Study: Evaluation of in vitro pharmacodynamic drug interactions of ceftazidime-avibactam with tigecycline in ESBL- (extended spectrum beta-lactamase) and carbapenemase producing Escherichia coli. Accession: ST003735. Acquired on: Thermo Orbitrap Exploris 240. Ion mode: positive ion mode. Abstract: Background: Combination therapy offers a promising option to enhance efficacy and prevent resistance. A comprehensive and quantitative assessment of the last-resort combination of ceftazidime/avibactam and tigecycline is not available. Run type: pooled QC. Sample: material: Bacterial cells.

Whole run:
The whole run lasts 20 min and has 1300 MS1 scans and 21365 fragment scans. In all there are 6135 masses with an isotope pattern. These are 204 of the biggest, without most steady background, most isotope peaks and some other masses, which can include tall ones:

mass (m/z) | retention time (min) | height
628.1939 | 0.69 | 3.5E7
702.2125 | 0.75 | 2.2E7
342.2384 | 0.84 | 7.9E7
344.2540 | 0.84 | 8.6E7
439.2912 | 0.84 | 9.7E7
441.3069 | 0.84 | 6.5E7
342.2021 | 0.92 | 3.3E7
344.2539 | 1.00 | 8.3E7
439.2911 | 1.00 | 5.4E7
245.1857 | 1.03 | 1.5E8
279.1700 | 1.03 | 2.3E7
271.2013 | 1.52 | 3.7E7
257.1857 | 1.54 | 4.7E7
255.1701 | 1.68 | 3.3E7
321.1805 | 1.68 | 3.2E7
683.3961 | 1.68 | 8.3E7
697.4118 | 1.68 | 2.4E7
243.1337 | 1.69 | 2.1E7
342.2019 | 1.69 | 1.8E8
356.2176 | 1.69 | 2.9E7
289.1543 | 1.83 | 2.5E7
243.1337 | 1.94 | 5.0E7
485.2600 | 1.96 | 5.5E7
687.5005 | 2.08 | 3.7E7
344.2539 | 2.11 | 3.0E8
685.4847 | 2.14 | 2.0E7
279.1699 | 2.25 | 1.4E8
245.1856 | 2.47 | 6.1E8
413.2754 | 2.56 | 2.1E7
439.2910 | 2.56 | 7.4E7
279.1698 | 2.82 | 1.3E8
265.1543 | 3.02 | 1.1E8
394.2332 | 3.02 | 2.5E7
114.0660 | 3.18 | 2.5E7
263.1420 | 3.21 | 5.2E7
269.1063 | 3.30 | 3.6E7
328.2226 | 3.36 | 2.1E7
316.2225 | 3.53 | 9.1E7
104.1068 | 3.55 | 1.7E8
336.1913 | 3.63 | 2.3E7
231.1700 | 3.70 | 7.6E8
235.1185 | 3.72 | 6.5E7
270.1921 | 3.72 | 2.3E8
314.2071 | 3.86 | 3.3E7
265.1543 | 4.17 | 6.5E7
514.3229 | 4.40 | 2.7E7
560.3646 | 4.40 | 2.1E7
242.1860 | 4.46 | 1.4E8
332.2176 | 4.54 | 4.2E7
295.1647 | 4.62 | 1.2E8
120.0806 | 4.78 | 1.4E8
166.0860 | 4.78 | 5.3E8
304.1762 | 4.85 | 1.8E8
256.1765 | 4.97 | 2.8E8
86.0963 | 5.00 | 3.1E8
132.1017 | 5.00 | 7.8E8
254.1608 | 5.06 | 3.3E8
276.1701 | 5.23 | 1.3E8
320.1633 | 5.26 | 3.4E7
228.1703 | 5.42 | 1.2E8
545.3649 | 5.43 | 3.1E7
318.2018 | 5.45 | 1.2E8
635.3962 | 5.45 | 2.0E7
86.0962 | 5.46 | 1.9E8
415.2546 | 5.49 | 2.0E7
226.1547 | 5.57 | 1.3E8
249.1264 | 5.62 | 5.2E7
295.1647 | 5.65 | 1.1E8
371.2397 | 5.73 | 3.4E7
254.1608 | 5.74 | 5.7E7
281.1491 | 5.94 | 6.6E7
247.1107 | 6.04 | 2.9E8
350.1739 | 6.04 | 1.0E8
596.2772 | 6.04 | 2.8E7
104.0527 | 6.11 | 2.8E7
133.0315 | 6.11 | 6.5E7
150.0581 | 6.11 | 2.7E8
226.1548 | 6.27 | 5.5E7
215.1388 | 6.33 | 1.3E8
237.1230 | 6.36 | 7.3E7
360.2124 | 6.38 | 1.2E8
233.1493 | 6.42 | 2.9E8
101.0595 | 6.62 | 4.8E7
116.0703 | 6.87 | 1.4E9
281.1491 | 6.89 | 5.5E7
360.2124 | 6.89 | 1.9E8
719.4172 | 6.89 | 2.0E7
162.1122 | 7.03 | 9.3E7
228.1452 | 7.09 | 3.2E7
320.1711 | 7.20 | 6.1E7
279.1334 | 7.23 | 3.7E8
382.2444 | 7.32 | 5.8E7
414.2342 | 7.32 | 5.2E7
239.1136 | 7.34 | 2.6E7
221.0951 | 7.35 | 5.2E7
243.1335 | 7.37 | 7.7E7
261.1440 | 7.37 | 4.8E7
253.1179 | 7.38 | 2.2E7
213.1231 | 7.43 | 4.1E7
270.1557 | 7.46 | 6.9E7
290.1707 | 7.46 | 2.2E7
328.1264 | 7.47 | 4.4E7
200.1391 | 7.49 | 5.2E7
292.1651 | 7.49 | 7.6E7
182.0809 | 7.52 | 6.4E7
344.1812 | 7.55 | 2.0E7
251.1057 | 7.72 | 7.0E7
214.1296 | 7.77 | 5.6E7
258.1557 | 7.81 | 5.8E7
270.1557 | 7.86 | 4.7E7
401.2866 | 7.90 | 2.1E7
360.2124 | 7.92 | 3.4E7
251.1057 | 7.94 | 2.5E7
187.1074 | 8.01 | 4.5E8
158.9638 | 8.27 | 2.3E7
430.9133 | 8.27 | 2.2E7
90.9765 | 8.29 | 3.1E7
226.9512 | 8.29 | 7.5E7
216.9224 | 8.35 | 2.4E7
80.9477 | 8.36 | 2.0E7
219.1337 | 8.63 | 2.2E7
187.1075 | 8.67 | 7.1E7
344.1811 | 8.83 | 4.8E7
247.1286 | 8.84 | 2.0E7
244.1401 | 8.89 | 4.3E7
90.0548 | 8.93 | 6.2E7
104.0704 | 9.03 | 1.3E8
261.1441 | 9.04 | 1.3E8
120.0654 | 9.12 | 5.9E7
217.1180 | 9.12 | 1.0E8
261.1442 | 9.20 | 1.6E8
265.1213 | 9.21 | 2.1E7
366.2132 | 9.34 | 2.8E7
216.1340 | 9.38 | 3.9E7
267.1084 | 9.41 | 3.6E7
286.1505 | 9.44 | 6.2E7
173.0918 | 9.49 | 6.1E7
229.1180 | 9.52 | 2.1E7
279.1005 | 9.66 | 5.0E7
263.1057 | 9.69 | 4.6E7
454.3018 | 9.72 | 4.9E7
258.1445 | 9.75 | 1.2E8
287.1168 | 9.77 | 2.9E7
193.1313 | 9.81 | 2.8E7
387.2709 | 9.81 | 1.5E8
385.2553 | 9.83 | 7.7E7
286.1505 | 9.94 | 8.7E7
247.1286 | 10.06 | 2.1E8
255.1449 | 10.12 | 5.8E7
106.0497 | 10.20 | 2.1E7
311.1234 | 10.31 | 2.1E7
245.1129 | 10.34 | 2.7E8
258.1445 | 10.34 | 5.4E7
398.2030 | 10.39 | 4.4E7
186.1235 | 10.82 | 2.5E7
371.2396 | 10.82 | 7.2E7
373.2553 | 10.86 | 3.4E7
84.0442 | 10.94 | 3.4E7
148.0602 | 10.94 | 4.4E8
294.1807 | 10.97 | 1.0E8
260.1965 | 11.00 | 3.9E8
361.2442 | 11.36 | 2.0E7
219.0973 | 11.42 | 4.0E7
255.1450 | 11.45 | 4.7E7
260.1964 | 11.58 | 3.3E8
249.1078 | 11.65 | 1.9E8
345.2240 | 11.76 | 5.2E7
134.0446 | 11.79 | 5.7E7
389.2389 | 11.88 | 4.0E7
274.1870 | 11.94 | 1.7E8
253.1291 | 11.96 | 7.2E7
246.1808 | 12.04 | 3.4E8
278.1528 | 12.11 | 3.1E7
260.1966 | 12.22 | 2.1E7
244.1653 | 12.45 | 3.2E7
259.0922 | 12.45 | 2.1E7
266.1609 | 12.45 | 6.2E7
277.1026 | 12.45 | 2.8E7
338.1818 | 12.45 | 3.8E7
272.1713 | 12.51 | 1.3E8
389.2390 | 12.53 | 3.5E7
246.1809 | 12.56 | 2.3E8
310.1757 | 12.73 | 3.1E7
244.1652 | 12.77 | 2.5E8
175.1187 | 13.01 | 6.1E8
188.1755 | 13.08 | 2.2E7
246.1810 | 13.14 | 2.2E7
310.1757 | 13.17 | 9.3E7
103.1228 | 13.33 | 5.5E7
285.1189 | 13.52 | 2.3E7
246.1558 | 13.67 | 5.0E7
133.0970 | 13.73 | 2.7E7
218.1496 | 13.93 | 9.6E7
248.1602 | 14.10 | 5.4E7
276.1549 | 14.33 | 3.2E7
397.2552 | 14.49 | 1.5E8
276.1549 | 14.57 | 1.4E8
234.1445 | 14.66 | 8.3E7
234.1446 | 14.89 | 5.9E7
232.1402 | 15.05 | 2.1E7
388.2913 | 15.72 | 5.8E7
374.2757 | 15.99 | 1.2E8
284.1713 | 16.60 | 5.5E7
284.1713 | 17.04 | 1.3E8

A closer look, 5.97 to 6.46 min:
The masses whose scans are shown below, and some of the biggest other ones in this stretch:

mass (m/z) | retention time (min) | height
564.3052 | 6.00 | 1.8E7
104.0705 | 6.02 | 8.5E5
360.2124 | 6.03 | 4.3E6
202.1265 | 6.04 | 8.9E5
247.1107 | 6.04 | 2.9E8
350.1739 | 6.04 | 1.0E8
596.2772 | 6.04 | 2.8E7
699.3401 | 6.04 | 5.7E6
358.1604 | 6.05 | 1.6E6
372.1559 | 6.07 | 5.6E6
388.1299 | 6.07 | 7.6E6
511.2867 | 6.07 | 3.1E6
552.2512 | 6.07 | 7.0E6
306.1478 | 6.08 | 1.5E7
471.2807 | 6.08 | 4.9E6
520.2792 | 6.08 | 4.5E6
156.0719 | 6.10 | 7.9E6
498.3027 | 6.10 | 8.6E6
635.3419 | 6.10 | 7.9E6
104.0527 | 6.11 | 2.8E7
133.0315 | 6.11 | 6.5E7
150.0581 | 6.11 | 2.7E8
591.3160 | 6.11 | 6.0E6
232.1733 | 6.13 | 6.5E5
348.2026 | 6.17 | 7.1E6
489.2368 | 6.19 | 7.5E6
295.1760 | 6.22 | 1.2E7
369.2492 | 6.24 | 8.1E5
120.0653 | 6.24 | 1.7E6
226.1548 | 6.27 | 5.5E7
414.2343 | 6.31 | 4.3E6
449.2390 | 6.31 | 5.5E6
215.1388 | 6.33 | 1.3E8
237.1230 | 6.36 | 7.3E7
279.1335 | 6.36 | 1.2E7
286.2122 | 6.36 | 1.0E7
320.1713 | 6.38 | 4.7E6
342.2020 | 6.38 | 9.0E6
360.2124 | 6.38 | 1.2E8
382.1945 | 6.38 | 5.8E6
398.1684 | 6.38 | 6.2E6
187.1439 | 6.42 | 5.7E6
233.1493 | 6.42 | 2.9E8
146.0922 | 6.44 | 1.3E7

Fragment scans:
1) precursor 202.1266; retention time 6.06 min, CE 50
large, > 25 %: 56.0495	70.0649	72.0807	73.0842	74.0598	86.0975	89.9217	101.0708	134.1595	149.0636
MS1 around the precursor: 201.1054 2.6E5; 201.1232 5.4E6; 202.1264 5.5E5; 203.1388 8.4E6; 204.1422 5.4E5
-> The ion is C9H17N2O3+. The selected precursor is its M+1 isotope peak. Estimated probability 0.98.

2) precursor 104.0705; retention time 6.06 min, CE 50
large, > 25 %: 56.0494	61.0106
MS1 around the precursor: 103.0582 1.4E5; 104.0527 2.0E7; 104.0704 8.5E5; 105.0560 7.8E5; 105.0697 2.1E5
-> Likely formula C4H9NO2 ([M+H]+, ion C4H10NO2+). Some main peaks are unassigned, so the spectrum may be mixed. The spectrum may be mixed.

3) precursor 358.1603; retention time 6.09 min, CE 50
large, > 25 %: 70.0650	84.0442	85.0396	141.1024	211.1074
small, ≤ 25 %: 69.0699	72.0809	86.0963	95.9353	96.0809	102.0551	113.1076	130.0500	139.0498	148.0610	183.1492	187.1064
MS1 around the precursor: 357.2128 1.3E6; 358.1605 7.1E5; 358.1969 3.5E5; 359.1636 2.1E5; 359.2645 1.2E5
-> Tentative composition C15H24N3O7+. Estimated probability 0.73.
Peaks:
69.0699 C5H9+
70.0650 C4H8N+
72.0809 C4H10N+
84.0442 C4H6NO+
85.0396 C3H5N2O+
86.0963 C5H12N+
96.0809 C6H10N+
102.0551 C4H8NO2+
113.1076 C6H13N2+
130.0500 C5H8NO3+
139.0498 C6H7N2O2+
141.1024 C7H13N2O+
148.0610 C5H10NO4+
183.1492 C10H19N2O+
211.1074 C10H15N2O3+

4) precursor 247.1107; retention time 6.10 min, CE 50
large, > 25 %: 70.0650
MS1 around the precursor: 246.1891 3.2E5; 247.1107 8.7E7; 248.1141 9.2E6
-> Tentatively Methionylproline, CSCCC(N)C(=O)N1CCCC1C(=O)O or a related isomer (C10H18N2O3S, [M+H]+). A better scan would help confirm this. Estimated probability 0.68.
Peaks:
70.0650 C4H8N+

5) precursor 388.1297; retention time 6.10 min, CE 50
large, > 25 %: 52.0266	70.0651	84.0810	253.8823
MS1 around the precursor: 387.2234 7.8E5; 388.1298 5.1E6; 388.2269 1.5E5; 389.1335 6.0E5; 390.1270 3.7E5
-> Tentatively Thr-Val-Met, CSCCC(NC(=O)C(NC(=O)C(N)C(C)O)C(C)C)C(=O)O or a related isomer (C14H27N3O5S, [M+K]+). Estimated probability 0.62. Likely class: Carboxylic acids and derivatives. This ion alone may not settle the call.
Peaks:
70.0651 C4H8N+
84.0810 C5H10N+

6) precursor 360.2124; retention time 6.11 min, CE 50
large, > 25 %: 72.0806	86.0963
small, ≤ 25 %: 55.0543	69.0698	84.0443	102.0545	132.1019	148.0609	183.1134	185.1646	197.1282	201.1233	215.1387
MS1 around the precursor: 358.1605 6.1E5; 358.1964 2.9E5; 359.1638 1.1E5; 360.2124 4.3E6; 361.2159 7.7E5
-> Tentatively Glu-Val-Leu, CC(C)CC(NC(=O)C(NC(=O)C(N)CCC(=O)O)C(C)C)C(=O)O or a related isomer (C16H29N3O6, [M+H]+). Estimated probability 0.52.
Peaks:
55.0543 C4H7+
69.0698 C5H9+
72.0806 C4H10N+
84.0443 C4H6NO+
86.0963 C5H12N+
102.0545 C4H8NO2+
132.1019 C6H14NO2+
148.0609 C5H10NO4+
183.1134 C9H15N2O2+
185.1646 C10H21N2O+
197.1282 C10H17N2O2+
201.1233 C9H17N2O3+
215.1387 C10H19N2O3+

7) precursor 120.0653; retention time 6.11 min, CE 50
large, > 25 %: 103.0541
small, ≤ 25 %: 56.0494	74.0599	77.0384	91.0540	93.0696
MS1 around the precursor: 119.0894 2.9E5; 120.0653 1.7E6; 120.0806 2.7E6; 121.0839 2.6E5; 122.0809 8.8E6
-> The ion is C4H10NO3+. The spectrum may be mixed.

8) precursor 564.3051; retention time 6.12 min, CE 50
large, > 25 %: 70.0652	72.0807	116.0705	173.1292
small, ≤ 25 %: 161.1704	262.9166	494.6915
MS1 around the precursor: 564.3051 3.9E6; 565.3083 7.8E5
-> By mass alone: 116.0705 C5H10NO2+, 72.0807 C4H10N+, 70.0652 C4H8N+. Possible markers: 70.0652 (proline immonium).

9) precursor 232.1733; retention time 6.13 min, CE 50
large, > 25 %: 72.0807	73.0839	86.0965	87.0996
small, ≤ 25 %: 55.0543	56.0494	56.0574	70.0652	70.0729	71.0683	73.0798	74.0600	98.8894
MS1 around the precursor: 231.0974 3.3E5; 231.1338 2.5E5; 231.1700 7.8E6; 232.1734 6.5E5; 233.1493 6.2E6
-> Tentatively ValylIsoleucine, CCC(C)C(NC(=O)C(N)C(C)C)C(=O)O or a related isomer (C11H22N2O3, [M+H]+). The selected precursor is its M+1 isotope peak. Estimated probability 0.51.

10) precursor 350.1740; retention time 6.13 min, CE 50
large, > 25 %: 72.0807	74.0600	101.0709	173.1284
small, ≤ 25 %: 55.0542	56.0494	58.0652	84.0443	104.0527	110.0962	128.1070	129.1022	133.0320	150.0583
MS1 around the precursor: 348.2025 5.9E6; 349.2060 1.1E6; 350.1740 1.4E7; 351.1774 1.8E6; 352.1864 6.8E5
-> Elutes with scan 5, and the two masses fit one molecule, C14H27N3O5S, as [M+K]+ there and [M+H]+ here. Tentatively Thr-Val-Met, CSCCC(NC(=O)C(NC(=O)C(N)C(C)O)C(C)C)C(=O)O or a related isomer (C14H27N3O5S, [M+H]+). Estimated probability 0.68. Likely class: Carboxylic acids and derivatives.
Peaks:
55.0542 C4H7+
56.0494 C3H6N+
58.0652 C3H8N+
72.0807 C4H10N+
74.0600 C3H8NO+
84.0443 C4H6NO+
101.0709 C4H9N2O+
104.0527 C4H10NS+
110.0962 C7H12N+
128.1070 C7H14NO+
129.1022 C6H13N2O+
133.0320 C5H9O2S+
150.0583 C5H12NO2S+
173.1284 C8H17N2O2+

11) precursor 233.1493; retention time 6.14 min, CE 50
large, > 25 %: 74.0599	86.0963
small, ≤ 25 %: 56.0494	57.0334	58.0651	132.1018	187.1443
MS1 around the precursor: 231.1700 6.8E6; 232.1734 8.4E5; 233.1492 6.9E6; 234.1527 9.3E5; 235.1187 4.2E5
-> Likely formula C10H20N2O4 ([M+H]+, ion C10H21N2O4+). Estimated probability 0.99.
Peaks:
56.0494 C3H6N+
57.0334 C3H5O+
58.0651 C3H8N+
74.0599 C3H8NO+
86.0963 C5H12N+
132.1018 C6H14NO2+
187.1443 C9H19N2O2+

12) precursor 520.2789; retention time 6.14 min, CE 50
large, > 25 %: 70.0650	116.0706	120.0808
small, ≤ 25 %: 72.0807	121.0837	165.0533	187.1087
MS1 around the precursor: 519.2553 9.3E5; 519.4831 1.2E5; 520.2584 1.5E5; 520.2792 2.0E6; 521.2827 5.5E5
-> By mass alone: 120.0808 C8H10N+, 116.0706 C5H10NO2+, 72.0807 C4H10N+, 70.0650 C4H8N+. Possible markers: 120.0808 (phenylalanine immonium), 70.0650 (proline immonium).

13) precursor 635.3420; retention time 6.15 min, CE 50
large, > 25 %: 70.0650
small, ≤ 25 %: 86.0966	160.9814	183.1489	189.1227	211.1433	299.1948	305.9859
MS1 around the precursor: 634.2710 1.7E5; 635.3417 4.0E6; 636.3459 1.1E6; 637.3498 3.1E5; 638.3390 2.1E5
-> By mass alone: 86.0966 C5H12N+, 70.0650 C4H8N+. Possible markers: 70.0650 (proline immonium).

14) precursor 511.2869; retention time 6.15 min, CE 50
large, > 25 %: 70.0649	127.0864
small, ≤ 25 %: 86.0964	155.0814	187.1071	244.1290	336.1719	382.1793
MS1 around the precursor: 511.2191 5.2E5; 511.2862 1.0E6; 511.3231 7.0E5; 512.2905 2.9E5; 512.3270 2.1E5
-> Likely formula C23H38N6O7 ([M+H]+, ion C23H39N6O7+). Estimated probability 0.86. The spectrum may be mixed.
Peaks:
70.0649 C4H8N+
86.0964 C5H12N+
127.0864 C6H11N2O+
155.0814 C7H11N2O2+
187.1071 C8H15N2O3+
244.1290 C10H18N3O4+

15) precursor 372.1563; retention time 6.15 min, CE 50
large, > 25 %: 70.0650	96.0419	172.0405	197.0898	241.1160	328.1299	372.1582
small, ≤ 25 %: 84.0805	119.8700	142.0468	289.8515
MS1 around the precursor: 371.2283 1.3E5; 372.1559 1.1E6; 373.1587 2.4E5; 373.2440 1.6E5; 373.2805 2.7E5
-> Comes out with scan 5, and the two masses fit one molecule, C14H27N3O5S, as [M+K]+ there and [M+Na]+ here. From this scan alone: By mass alone: 84.0805 C5H10N+, 70.0650 C4H8N+. Possible markers: 84.0805 (lysine or pipecolate immonium), 70.0650 (proline immonium).

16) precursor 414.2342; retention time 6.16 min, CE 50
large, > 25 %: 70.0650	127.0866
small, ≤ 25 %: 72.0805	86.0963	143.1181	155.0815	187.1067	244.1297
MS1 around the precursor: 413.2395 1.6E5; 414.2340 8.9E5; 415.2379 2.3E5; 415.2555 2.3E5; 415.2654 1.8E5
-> Tentatively CC(N)C(=O)NC(C(=O)NCC(=O)N1CCCC1C(=O)NC(C)C(=O)O)C(C)C or a related isomer (C18H31N5O6, [M+H]+). Estimated probability 0.51.
Peaks:
70.0650 C4H8N+
72.0805 C4H10N+
86.0963 C5H12N+
127.0866 C6H11N2O+
143.1181 C7H15N2O+
155.0815 C7H11N2O2+
187.1067 C8H15N2O3+
244.1297 C10H18N3O4+
Possible structures for C18H31N5O6 [M+H]+ (probability):
CC(N)C(=O)NC(C(=O)NCC(=O)N1CCCC1C(=O)NC(C)C(=O)O)C(C)C 0.39
CC(NC(=O)C1CCCN1C(=O)CNC(=O)C(C)NC(=O)C(N)C(C)C)C(=O)O (in silico) 0.03
not listed 0.58

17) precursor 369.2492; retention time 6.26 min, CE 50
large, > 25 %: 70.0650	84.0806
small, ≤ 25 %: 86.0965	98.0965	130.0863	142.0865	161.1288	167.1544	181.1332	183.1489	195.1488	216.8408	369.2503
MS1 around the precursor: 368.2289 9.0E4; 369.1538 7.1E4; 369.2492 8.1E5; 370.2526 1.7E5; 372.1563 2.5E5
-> Tentative composition C18H33N4O4+. Estimated probability 0.65.
Peaks:
70.0650 C4H8N+
84.0806 C5H10N+
86.0965 C5H12N+
98.0965 C6H12N+
130.0863 C6H12NO2+
142.0865 C7H12NO2+
161.1288 C7H17N2O2+
167.1544 C10H19N2+
181.1332 C10H17N2O+
183.1489 C10H19N2O+
195.1488 C11H19N2O+
369.2503 C18H33N4O4+ (precursor)

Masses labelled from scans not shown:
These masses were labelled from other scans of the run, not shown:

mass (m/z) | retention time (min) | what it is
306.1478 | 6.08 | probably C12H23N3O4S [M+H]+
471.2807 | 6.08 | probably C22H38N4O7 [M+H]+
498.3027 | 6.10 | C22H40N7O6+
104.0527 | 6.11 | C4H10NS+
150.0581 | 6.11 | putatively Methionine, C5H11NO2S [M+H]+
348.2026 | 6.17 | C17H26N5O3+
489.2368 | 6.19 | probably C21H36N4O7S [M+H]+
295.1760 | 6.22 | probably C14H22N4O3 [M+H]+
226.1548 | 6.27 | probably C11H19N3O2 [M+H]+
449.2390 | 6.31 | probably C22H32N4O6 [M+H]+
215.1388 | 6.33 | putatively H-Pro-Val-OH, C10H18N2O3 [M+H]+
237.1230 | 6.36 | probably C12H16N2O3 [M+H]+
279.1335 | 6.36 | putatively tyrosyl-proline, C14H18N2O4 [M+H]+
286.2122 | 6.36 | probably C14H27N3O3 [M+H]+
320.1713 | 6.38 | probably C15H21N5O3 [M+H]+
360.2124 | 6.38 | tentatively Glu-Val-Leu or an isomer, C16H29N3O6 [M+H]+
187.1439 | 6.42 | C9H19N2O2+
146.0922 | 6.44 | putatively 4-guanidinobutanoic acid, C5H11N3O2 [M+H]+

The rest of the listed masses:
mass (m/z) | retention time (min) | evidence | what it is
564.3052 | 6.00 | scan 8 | unknown
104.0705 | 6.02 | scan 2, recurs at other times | probably C4H9NO2 [M+H]+ (the spectrum may be mixed) (perhaps background, or a peak's tail)
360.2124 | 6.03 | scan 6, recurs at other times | tentatively Glu-Val-Leu or an isomer, C16H29N3O6 [M+H]+ (perhaps background, or a peak's tail)
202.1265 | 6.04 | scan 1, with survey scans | probably an isotope peak of 201.1232
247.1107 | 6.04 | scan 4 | tentatively Methionylproline or an isomer, C10H18N2O3S [M+H]+
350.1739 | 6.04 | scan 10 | tentatively Thr-Val-Met or an isomer, C14H27N3O5S [M+H]+
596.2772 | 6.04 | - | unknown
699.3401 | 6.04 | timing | probably [2M+H]+ of the molecule that gives 350.1739 (tentatively Thr-Val-Met or an isomer)
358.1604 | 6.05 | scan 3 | tentatively C15H24N3O7+
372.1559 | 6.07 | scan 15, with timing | probably [M+Na]+ of the molecule that gives 350.1739 (tentatively Thr-Val-Met or an isomer)
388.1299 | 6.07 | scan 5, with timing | probably [M+K]+ of the molecule that gives 350.1739 (tentatively Thr-Val-Met or an isomer)
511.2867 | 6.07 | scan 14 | probably C23H38N6O7 [M+H]+ (the spectrum may be mixed)
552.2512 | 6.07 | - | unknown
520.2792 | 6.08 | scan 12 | unknown
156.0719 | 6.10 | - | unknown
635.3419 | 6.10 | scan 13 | unknown
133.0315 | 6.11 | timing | probably [M+H-NH3]+ of the molecule that gives 150.0581 (putatively Methionine)
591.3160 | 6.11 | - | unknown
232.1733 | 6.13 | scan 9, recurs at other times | perhaps an isotope peak of C11H23N2O3+ (perhaps background, or a peak's tail)
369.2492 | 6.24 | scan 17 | tentatively C18H33N4O4+
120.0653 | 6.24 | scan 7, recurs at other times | probably C4H10NO3+ (the spectrum may be mixed) (perhaps background, or a peak's tail)
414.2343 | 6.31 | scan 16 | tentatively CC(N)C(=O)NC(C(=O)NCC(=O)N1CCCC1C(=O)NC(C)C(=O)O)C(C)C or an isomer, C18H31N5O6 [M+H]+
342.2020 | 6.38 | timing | probably [M+H-H2O]+ of the molecule that gives 360.2124 (tentatively Glu-Val-Leu or an isomer)
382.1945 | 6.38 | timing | probably [M+Na]+ of the molecule that gives 360.2124 (tentatively Glu-Val-Leu or an isomer)
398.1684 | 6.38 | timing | probably [M+K]+ of the molecule that gives 360.2124 (tentatively Glu-Val-Leu or an isomer)
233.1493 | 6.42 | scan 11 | probably C10H20N2O4 [M+H]+

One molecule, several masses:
- At 6.04 min, 4 masses probably come from one molecule, tentatively Thr-Val-Met or an isomer (C14H27N3O5S): 350.1739 [M+H]+, 372.1559 [M+Na]+, 388.1299 [M+K]+ and 699.3401 [2M+H]+.
- At 6.11 min, 2 masses probably come from one molecule, putatively Methionine (C5H11NO2S): 150.0581 [M+H]+ and 133.0315 [M+H-NH3]+.
- At 6.38 min, 4 masses probably come from one molecule, tentatively Glu-Val-Leu or an isomer (C16H29N3O6): 360.2124 [M+H]+, 382.1945 [M+Na]+, 398.1684 [M+K]+ and 342.2020 [M+H-H2O]+.